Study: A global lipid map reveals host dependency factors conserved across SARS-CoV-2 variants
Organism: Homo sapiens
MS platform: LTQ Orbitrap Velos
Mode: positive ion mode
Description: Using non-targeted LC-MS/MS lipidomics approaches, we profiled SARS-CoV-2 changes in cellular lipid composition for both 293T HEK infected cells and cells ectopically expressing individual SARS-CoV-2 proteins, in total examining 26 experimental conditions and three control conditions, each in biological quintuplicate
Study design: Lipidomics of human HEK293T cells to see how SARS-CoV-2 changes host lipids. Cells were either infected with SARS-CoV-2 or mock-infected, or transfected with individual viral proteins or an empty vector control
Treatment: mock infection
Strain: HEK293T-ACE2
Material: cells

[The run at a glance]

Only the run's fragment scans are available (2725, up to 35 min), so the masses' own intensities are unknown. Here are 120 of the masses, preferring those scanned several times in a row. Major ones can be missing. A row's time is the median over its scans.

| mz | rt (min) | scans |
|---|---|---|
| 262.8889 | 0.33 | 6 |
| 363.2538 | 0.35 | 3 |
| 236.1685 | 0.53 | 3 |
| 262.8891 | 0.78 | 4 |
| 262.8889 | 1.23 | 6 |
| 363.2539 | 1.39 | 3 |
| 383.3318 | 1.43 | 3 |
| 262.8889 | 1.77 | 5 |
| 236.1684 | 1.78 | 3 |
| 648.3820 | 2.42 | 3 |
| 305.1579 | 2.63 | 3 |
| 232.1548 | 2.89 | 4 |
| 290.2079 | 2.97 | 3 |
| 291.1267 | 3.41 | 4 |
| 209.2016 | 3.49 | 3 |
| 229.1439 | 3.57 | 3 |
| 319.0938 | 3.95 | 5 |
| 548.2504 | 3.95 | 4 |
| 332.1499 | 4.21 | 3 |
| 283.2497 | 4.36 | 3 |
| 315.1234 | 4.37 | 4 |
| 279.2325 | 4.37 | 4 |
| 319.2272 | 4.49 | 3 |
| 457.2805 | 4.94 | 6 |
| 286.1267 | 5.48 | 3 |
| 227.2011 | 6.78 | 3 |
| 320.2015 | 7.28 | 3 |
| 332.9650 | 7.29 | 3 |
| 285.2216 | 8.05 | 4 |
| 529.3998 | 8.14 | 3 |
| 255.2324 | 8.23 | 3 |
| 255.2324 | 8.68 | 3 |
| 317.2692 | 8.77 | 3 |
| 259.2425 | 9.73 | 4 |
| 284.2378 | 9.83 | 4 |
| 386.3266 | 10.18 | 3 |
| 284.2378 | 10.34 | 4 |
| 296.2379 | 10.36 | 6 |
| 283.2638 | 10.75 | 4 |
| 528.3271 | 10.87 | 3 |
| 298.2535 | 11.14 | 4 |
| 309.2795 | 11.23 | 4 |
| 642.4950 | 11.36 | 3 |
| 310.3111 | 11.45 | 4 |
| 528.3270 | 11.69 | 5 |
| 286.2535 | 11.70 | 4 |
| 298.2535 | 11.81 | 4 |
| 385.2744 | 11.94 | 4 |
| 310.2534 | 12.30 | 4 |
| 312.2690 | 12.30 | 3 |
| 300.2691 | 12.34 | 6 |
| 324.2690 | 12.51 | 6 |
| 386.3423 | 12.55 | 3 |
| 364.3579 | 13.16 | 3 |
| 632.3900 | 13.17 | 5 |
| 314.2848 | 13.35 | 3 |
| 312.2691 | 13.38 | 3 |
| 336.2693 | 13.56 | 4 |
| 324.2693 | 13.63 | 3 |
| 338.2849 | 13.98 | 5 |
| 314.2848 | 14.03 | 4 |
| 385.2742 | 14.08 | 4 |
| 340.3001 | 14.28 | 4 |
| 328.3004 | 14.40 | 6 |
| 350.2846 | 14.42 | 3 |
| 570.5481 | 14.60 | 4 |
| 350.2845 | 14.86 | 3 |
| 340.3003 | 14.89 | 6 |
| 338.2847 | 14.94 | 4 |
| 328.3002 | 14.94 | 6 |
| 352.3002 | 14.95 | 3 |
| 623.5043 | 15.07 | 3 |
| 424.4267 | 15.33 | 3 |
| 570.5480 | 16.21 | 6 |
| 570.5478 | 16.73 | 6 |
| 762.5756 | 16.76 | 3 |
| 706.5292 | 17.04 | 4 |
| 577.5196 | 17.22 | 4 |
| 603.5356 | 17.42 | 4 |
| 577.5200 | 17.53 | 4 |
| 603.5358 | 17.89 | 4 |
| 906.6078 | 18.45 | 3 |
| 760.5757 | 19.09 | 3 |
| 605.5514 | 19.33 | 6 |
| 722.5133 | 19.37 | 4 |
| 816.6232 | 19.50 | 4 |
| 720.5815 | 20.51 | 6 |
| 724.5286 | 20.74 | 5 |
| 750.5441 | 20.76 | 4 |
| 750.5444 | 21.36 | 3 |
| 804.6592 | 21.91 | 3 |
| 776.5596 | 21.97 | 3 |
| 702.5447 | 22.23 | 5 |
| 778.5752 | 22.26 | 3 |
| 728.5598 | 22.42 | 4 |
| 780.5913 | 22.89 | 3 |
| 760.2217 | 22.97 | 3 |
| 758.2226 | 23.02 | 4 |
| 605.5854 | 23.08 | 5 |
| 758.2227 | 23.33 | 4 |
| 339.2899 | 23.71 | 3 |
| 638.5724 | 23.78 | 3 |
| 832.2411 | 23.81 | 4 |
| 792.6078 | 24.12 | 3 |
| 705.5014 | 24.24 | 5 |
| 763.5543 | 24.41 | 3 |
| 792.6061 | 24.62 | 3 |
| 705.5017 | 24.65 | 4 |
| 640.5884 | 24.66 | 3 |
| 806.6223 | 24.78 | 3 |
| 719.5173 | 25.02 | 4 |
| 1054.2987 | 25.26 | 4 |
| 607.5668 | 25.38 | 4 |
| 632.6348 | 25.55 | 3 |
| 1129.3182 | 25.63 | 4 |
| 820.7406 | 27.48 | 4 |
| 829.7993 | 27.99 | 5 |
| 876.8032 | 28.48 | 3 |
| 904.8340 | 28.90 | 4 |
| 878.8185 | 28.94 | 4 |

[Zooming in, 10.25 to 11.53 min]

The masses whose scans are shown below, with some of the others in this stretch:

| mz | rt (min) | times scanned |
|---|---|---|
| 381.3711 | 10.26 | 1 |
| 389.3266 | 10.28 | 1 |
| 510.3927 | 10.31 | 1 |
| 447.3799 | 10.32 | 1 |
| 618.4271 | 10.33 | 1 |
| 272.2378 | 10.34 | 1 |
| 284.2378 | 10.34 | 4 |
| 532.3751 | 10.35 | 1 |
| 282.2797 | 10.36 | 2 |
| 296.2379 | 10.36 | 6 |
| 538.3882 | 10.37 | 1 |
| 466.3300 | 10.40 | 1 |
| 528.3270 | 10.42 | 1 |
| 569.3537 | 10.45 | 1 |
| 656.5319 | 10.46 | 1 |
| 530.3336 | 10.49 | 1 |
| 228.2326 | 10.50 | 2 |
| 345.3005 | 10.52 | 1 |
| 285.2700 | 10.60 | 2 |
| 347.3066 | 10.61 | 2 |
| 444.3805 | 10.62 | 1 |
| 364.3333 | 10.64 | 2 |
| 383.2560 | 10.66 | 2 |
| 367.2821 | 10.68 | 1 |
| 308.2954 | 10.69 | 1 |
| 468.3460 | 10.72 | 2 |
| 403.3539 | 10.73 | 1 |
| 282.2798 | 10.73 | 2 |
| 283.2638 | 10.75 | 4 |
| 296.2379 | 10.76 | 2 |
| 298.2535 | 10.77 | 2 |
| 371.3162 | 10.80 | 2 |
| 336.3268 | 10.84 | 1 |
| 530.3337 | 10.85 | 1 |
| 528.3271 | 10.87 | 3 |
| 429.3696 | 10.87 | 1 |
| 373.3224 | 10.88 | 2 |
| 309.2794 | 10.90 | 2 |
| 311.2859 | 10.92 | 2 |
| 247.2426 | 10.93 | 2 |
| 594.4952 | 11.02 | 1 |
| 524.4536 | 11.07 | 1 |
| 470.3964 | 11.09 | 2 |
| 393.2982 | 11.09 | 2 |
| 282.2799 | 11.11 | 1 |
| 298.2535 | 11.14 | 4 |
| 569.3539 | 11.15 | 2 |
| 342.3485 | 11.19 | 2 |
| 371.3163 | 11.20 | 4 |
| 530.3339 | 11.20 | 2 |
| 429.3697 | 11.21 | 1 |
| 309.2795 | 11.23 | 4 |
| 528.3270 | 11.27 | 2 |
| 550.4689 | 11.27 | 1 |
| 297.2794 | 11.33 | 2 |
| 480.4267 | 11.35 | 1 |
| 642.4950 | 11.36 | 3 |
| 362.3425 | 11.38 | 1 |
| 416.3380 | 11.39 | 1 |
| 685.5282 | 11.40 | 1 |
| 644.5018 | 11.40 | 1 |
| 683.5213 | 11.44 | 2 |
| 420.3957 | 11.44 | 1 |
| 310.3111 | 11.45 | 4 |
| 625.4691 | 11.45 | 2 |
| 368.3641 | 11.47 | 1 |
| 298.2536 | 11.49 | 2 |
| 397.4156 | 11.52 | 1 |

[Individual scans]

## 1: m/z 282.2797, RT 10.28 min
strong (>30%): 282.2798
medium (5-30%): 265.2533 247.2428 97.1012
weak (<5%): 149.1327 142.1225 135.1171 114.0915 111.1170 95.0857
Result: Tentatively the lipid FA 18:1 amide (C18H35NO, [M+H]+). Confidence 0.61.
Peaks: 282.2798 C18H36NO+ (precursor); 265.2533 C18H33O+; 247.2428 C18H31+; 149.1327 C11H17+; 142.1225 C8H16NO+; 135.1171 C10H15+; 114.0915 C6H12NO+; 111.1170 C8H15+; 97.1012 C7H13+; 95.0857 C7H11+

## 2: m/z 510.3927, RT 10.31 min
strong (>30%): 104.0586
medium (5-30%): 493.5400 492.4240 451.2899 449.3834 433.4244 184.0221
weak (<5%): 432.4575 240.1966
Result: Best ion formula, uncertain: C26H57NO6P+.

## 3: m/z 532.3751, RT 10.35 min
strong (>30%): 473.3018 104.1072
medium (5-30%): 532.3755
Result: Tentatively the lipid PC O-18:0 (C26H56NO6P, [M+Na]+). This scan alone may not settle the call. Confidence 0.69.
Peaks: 532.3755 C26H56NNaO6P+ (precursor); 473.3018 C23H47NaO6P+; 104.1072 C5H14NO+

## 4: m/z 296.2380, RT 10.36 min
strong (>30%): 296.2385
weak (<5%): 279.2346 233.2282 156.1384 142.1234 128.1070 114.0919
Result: Best ion formula, uncertain: C21H30N+. This scan alone may not settle the call.

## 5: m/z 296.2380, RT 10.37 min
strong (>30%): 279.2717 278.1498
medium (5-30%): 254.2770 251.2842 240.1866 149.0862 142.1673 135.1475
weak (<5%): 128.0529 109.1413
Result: Best ion formula, uncertain: C21H30N+. This scan alone may not settle the call. Much of the strong signal is not assigned to this ion.

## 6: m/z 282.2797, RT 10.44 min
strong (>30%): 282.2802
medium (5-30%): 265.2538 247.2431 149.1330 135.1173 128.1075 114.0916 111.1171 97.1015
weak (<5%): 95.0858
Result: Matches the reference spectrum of FA 18:1 amide: C18H35NO, ion [M+H]+.
Peaks: 282.2802 C18H36NO+ (precursor); 265.2538 C18H33O+; 247.2431 C18H31+; 149.1330 C11H17+; 135.1173 C10H15+; 128.1075 C7H14NO+; 114.0916 C6H12NO+; 111.1171 C8H15+; 97.1015 C7H13+; 95.0858 C7H11+

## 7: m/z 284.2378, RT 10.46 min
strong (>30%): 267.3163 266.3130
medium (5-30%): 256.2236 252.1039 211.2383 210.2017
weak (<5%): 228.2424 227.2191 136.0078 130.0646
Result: Best ion formula, uncertain: C20H30N+. This scan alone may not settle the call. Much of the strong signal is not assigned to this ion.

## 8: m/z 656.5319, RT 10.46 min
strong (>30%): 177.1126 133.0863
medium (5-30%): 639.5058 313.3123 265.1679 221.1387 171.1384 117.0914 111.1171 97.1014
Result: [M+NH4]+ of C34H70O10; a weak lead is CCCCCCCCCCCCCCCCOCCOCCOCCOCCOCCOCCOCCOCCOCCO or something close to it. Confidence 0.60. Class: Organooxygen compounds.
Peaks: 639.5058 C34H71O10+; 171.1384 C10H19O2+; 117.0914 C6H13O2+; 111.1171 C8H15+; 97.1014 C7H13+

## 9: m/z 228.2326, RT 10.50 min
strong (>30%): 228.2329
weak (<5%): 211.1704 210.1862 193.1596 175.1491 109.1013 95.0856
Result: Best ion formula, uncertain: C14H30NO+. This scan alone may not settle the call.

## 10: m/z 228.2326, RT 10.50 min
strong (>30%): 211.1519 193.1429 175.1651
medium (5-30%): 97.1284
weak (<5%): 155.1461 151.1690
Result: Best ion formula, uncertain: C14H30NO+. This scan alone may not settle the call. Much of the strong signal is not assigned to this ion.

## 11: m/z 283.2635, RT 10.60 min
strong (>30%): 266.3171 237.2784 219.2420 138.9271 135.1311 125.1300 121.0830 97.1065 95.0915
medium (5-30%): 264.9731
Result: Best ion formula, uncertain: C18H35O2+. This scan alone may not settle the call. Much of the strong signal is not assigned to this ion.

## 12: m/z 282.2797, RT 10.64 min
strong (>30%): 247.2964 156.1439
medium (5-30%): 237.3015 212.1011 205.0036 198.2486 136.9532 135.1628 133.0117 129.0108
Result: Best ion formula, uncertain: C18H36NO+. Much of the strong signal is not assigned to this ion.

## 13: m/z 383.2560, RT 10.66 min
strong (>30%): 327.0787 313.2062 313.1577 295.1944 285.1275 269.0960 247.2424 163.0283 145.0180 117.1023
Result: Fragments with one fitting formula: 117.1023 C5H13N2O+.

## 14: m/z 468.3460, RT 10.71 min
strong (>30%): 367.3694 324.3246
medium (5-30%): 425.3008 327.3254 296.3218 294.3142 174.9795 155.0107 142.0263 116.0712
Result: Best ion formula, uncertain: C23H51NO6P+.

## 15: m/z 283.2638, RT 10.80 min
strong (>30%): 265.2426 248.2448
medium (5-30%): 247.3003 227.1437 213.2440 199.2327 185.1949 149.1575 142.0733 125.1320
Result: Best ion formula, uncertain: C18H35O2+. This scan alone may not settle the call. Much of the strong signal is not assigned to this ion.

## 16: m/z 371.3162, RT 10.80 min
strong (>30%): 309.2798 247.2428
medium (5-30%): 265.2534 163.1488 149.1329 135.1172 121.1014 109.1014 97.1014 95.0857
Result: Likely formula C22H42O4 ([M+H]+, ion C22H43O4+). Confidence 1.00. Class: Fatty Acyls.
Structure candidates for C22H42O4 [M+H]+, most likely first: 0.48 2-(2-hydroxyethoxy)ethyl (Z)-octadec-9-enoate, CCCCCCCCC=CCCCCCCCC(=O)OCCOCCO; 0.52 none of these
Peaks: 309.2798 C20H37O2+; 265.2534 C18H33O+; 163.1488 C12H19+; 149.1329 C11H17+; 135.1172 C10H15+; 121.1014 C9H13+; 109.1014 C8H13+; 97.1014 C7H13+; 95.0857 C7H11+

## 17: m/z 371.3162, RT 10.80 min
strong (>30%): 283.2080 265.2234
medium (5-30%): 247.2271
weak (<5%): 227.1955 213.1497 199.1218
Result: Ion formula C22H43O4+; adduct and structure open. This scan alone may not settle the call. Much of the strong signal is not assigned to this ion.

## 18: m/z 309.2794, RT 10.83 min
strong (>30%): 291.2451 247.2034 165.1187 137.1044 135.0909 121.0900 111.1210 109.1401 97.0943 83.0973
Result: Best ion formula, uncertain: C20H37O2+. Much of the strong signal is not assigned to this ion.

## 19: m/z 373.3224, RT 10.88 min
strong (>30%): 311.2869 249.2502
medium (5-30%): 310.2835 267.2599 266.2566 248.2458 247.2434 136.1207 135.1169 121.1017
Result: Fragments with one fitting formula: 135.1169 C10H15+, 121.1017 C9H13+.

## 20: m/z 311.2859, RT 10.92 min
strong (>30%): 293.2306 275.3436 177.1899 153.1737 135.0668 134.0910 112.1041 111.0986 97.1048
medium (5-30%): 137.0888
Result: No confident match or formula.

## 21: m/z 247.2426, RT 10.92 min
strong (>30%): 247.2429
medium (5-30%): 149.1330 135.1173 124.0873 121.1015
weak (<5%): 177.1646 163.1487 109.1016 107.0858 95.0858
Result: Ion formula C18H31+; adduct and structure open. Confidence 1.00.
Peaks: 247.2429 C18H31+ (precursor); 177.1646 C13H21+; 163.1487 C12H19+; 149.1330 C11H17+; 135.1173 C10H15+; 121.1015 C9H13+; 109.1016 C8H13+; 107.0858 C8H11+; 95.0858 C7H11+

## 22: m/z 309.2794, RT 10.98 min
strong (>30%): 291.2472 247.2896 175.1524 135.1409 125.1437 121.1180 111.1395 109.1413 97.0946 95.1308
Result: Best ion formula, uncertain: C20H37O2+. Much of the strong signal is not assigned to this ion.

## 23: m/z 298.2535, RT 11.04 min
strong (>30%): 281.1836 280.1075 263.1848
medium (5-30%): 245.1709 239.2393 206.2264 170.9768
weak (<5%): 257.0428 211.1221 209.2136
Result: Best ion formula, uncertain: C21H32N+. This scan alone may not settle the call. Much of the strong signal is not assigned to this ion.

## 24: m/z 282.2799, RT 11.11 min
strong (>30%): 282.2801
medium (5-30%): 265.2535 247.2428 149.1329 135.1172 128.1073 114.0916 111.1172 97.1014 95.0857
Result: Tentatively the lipid FA 18:1 amide (C18H35NO, [M+H]+). Confidence 0.61.
Peaks: 282.2801 C18H36NO+ (precursor); 265.2535 C18H33O+; 247.2428 C18H31+; 149.1329 C11H17+; 135.1172 C10H15+; 128.1073 C7H14NO+; 114.0916 C6H12NO+; 111.1172 C8H15+; 97.1014 C7H13+; 95.0857 C7H11+

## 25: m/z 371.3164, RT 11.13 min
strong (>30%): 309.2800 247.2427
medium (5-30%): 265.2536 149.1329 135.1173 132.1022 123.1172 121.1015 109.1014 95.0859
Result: Likely formula C22H42O4 ([M+H]+, ion C22H43O4+). Confidence 0.99.
Structure candidates for C22H42O4 [M+H]+, most likely first: 0.48 2-(2-hydroxyethoxy)ethyl (Z)-octadec-9-enoate, CCCCCCCCC=CCCCCCCCC(=O)OCCOCCO; 0.52 none of these
Peaks: 309.2800 C20H37O2+; 265.2536 C18H33O+; 149.1329 C11H17+; 135.1173 C10H15+; 123.1172 C9H15+; 121.1015 C9H13+; 109.1014 C8H13+; 95.0859 C7H11+

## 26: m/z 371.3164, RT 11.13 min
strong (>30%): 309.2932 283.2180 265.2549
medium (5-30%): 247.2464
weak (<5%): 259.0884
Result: Ion formula C22H43O4+; adduct and structure open. This scan alone may not settle the call. Much of the strong signal is not assigned to this ion.

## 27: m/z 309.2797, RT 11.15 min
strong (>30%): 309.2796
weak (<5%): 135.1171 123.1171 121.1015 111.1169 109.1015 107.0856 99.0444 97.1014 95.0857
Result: Ion formula C20H37O2+; adduct and structure open. Confidence 1.00.
Peaks: 309.2796 C20H37O2+ (precursor); 135.1171 C10H15+; 123.1171 C9H15+; 121.1015 C9H13+; 111.1169 C8H15+; 109.1015 C8H13+; 107.0856 C8H11+; 99.0444 C5H7O2+; 97.1014 C7H13+; 95.0857 C7H11+

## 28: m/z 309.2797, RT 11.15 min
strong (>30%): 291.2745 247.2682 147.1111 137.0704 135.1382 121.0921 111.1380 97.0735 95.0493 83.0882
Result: Best ion formula, uncertain: C20H37O2+. Much of the strong signal is not assigned to this ion.

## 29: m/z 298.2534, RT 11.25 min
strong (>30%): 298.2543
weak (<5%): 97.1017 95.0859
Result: Ion formula C21H32N+; adduct and structure open. Confidence 0.99.
Peaks: 298.2543 C21H32N+ (precursor); 97.1017 C7H13+; 95.0859 C7H11+

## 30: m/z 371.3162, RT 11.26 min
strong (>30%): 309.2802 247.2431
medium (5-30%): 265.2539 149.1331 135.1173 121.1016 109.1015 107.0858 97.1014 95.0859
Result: Likely formula C22H42O4 ([M+H]+, ion C22H43O4+). Confidence 1.00.
Structure candidates for C22H42O4 [M+H]+, most likely first: 0.48 2-(2-hydroxyethoxy)ethyl (Z)-octadec-9-enoate, CCCCCCCCC=CCCCCCCCC(=O)OCCOCCO; 0.52 none of these
Peaks: 309.2802 C20H37O2+; 265.2539 C18H33O+; 149.1331 C11H17+; 135.1173 C10H15+; 121.1016 C9H13+; 109.1015 C8H13+; 107.0858 C8H11+; 97.1014 C7H13+; 95.0859 C7H11+

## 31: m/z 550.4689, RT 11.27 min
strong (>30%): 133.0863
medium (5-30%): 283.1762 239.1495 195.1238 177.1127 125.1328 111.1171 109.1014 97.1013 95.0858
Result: Likely formula C30H60O7 ([M+NH4]+, ion C30H64NO7+). Confidence 0.98. Class: Organooxygen compounds.
Structure candidates for C30H60O7 [M+NH4]+, most likely first: 0.48 CCCCCCCCC=CCCCCCCCCOCCOCCOCCOCCOCCOCCO; 0.52 none of these
Peaks: 283.1762 C12H27O7+; 239.1495 C10H23O6+; 195.1238 C8H19O5+; 125.1328 C9H17+; 111.1171 C8H15+; 109.1014 C8H13+; 97.1013 C7H13+; 95.0858 C7H11+

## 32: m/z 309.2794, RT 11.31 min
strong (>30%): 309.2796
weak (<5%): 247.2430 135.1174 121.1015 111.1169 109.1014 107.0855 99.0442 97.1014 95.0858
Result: Ion formula C20H37O2+; adduct and structure open. Confidence 1.00.
Peaks: 309.2796 C20H37O2+ (precursor); 247.2430 C18H31+; 135.1174 C10H15+; 121.1015 C9H13+; 111.1169 C8H15+; 109.1014 C8H13+; 107.0855 C8H11+; 99.0442 C5H7O2+; 97.1014 C7H13+; 95.0858 C7H11+

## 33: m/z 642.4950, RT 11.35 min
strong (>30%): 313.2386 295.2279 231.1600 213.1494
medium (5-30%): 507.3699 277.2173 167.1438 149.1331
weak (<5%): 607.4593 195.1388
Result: Likely formula C36H64O8 ([M+NH4]+, ion C36H68NO8+). Confidence 0.93.
Peaks: 313.2386 C18H33O4+; 295.2279 C18H31O3+; 277.2173 C18H29O2+; 231.1600 C12H23O4+; 213.1494 C12H21O3+; 195.1388 C12H19O2+; 167.1438 C11H19O+; 149.1331 C11H17+

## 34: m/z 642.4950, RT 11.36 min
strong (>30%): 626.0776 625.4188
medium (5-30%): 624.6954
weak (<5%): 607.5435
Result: Ion formula C36H68NO8+; adduct and structure open. This scan alone may not settle the call. Much of the strong signal is not assigned to this ion.

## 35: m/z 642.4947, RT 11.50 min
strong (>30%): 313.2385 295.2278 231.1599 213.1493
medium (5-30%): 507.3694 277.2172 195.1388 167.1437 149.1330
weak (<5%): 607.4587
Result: Likely formula C36H64O8 ([M+NH4]+, ion C36H68NO8+). Confidence 0.93.
Peaks: 607.4587 C36H63O7+; 313.2385 C18H33O4+; 295.2278 C18H31O3+; 277.2172 C18H29O2+; 231.1599 C12H23O4+; 213.1493 C12H21O3+; 195.1388 C12H19O2+; 167.1437 C11H19O+; 149.1330 C11H17+

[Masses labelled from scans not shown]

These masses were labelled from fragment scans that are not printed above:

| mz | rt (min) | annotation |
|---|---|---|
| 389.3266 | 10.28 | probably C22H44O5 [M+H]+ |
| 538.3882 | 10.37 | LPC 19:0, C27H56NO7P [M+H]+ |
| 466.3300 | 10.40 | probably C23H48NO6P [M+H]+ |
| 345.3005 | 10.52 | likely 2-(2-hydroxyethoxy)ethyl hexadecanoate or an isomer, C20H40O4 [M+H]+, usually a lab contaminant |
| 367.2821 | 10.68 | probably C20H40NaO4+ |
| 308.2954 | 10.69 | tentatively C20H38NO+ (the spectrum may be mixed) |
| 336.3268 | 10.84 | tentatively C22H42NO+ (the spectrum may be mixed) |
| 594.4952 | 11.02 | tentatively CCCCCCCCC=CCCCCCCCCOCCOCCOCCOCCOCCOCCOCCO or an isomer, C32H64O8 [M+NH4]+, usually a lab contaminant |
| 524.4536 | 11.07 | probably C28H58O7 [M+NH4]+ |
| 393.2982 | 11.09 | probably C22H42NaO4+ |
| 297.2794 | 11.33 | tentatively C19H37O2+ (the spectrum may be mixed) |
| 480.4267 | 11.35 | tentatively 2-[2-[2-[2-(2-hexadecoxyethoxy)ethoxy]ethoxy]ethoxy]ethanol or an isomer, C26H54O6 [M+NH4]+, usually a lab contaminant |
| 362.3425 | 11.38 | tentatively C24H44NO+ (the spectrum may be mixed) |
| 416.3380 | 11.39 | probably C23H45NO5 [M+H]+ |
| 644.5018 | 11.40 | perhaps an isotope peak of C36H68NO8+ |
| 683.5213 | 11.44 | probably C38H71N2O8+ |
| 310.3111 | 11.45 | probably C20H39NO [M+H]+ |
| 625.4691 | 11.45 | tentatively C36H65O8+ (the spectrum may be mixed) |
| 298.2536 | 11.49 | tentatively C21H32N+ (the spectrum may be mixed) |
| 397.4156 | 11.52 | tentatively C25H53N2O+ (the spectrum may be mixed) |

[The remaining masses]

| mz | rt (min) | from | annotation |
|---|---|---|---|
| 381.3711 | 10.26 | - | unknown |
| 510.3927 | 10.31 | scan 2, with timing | probably [M+H]+ of the molecule that gives 532.3751 (tentatively PC O-18:0) |
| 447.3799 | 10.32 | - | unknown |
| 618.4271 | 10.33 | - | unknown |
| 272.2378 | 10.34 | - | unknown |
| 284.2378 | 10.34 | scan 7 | tentatively C20H30N+ (the spectrum may be mixed) |
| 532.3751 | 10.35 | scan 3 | tentatively PC O-18:0, C26H56NO6P [M+Na]+ |
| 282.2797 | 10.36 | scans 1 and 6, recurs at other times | putatively FA 18:1 amide, C18H35NO [M+H]+, usually a lab contaminant (perhaps background, or a peak's tail) |
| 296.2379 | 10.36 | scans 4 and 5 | tentatively C21H30N+ |
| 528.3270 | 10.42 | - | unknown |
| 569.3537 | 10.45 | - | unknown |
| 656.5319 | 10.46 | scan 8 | tentatively CCCCCCCCCCCCCCCCOCCOCCOCCOCCOCCOCCOCCOCCOCCO or an isomer, C34H70O10 [M+NH4]+, usually a lab contaminant |
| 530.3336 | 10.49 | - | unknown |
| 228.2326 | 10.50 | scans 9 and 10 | tentatively C14H30NO+ |
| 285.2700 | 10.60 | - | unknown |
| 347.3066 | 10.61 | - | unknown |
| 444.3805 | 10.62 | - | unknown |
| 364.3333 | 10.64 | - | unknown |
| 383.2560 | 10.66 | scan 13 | unknown |
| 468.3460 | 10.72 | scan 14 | tentatively C23H51NO6P+ |
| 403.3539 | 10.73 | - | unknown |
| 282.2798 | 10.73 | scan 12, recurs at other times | tentatively C18H36NO+ (the spectrum may be mixed) (perhaps background, or a peak's tail) |
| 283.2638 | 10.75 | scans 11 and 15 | tentatively C18H35O2+ (the spectrum may be mixed) |
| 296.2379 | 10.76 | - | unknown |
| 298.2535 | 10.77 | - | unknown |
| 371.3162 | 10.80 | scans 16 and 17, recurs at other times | probably C22H42O4 [M+H]+ (perhaps background, or a peak's tail) |
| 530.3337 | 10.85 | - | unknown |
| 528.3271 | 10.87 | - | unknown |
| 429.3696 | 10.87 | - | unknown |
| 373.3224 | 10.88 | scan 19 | unknown |
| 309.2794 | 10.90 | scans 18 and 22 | tentatively C20H37O2+ (the spectrum may be mixed) |
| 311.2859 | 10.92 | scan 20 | unknown |
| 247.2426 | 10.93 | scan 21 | C18H31+ |
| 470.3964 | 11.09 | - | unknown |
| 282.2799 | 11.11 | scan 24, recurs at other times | tentatively FA 18:1 amide, C18H35NO [M+H]+, usually a lab contaminant (perhaps background, or a peak's tail) |
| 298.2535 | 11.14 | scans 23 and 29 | tentatively C21H32N+ (the spectrum may be mixed) |
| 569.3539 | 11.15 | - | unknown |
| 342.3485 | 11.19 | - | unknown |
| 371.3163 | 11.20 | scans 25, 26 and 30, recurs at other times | probably C22H42O4 [M+H]+ (perhaps background, or a peak's tail) |
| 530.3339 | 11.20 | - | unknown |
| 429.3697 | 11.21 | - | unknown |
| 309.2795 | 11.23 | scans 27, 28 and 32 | C20H37O2+ |
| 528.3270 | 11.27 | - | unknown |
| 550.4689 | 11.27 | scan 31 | probably C30H60O7 [M+NH4]+ |
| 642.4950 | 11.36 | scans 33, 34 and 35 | probably C36H64O8 [M+NH4]+ |
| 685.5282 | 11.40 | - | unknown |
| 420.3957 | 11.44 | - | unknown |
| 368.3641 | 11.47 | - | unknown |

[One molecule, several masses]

- At 10.35 min, 2 masses probably come from one molecule, tentatively PC O-18:0 (C26H56NO6P): 532.3751 [M+Na]+ and 510.3927 [M+H]+.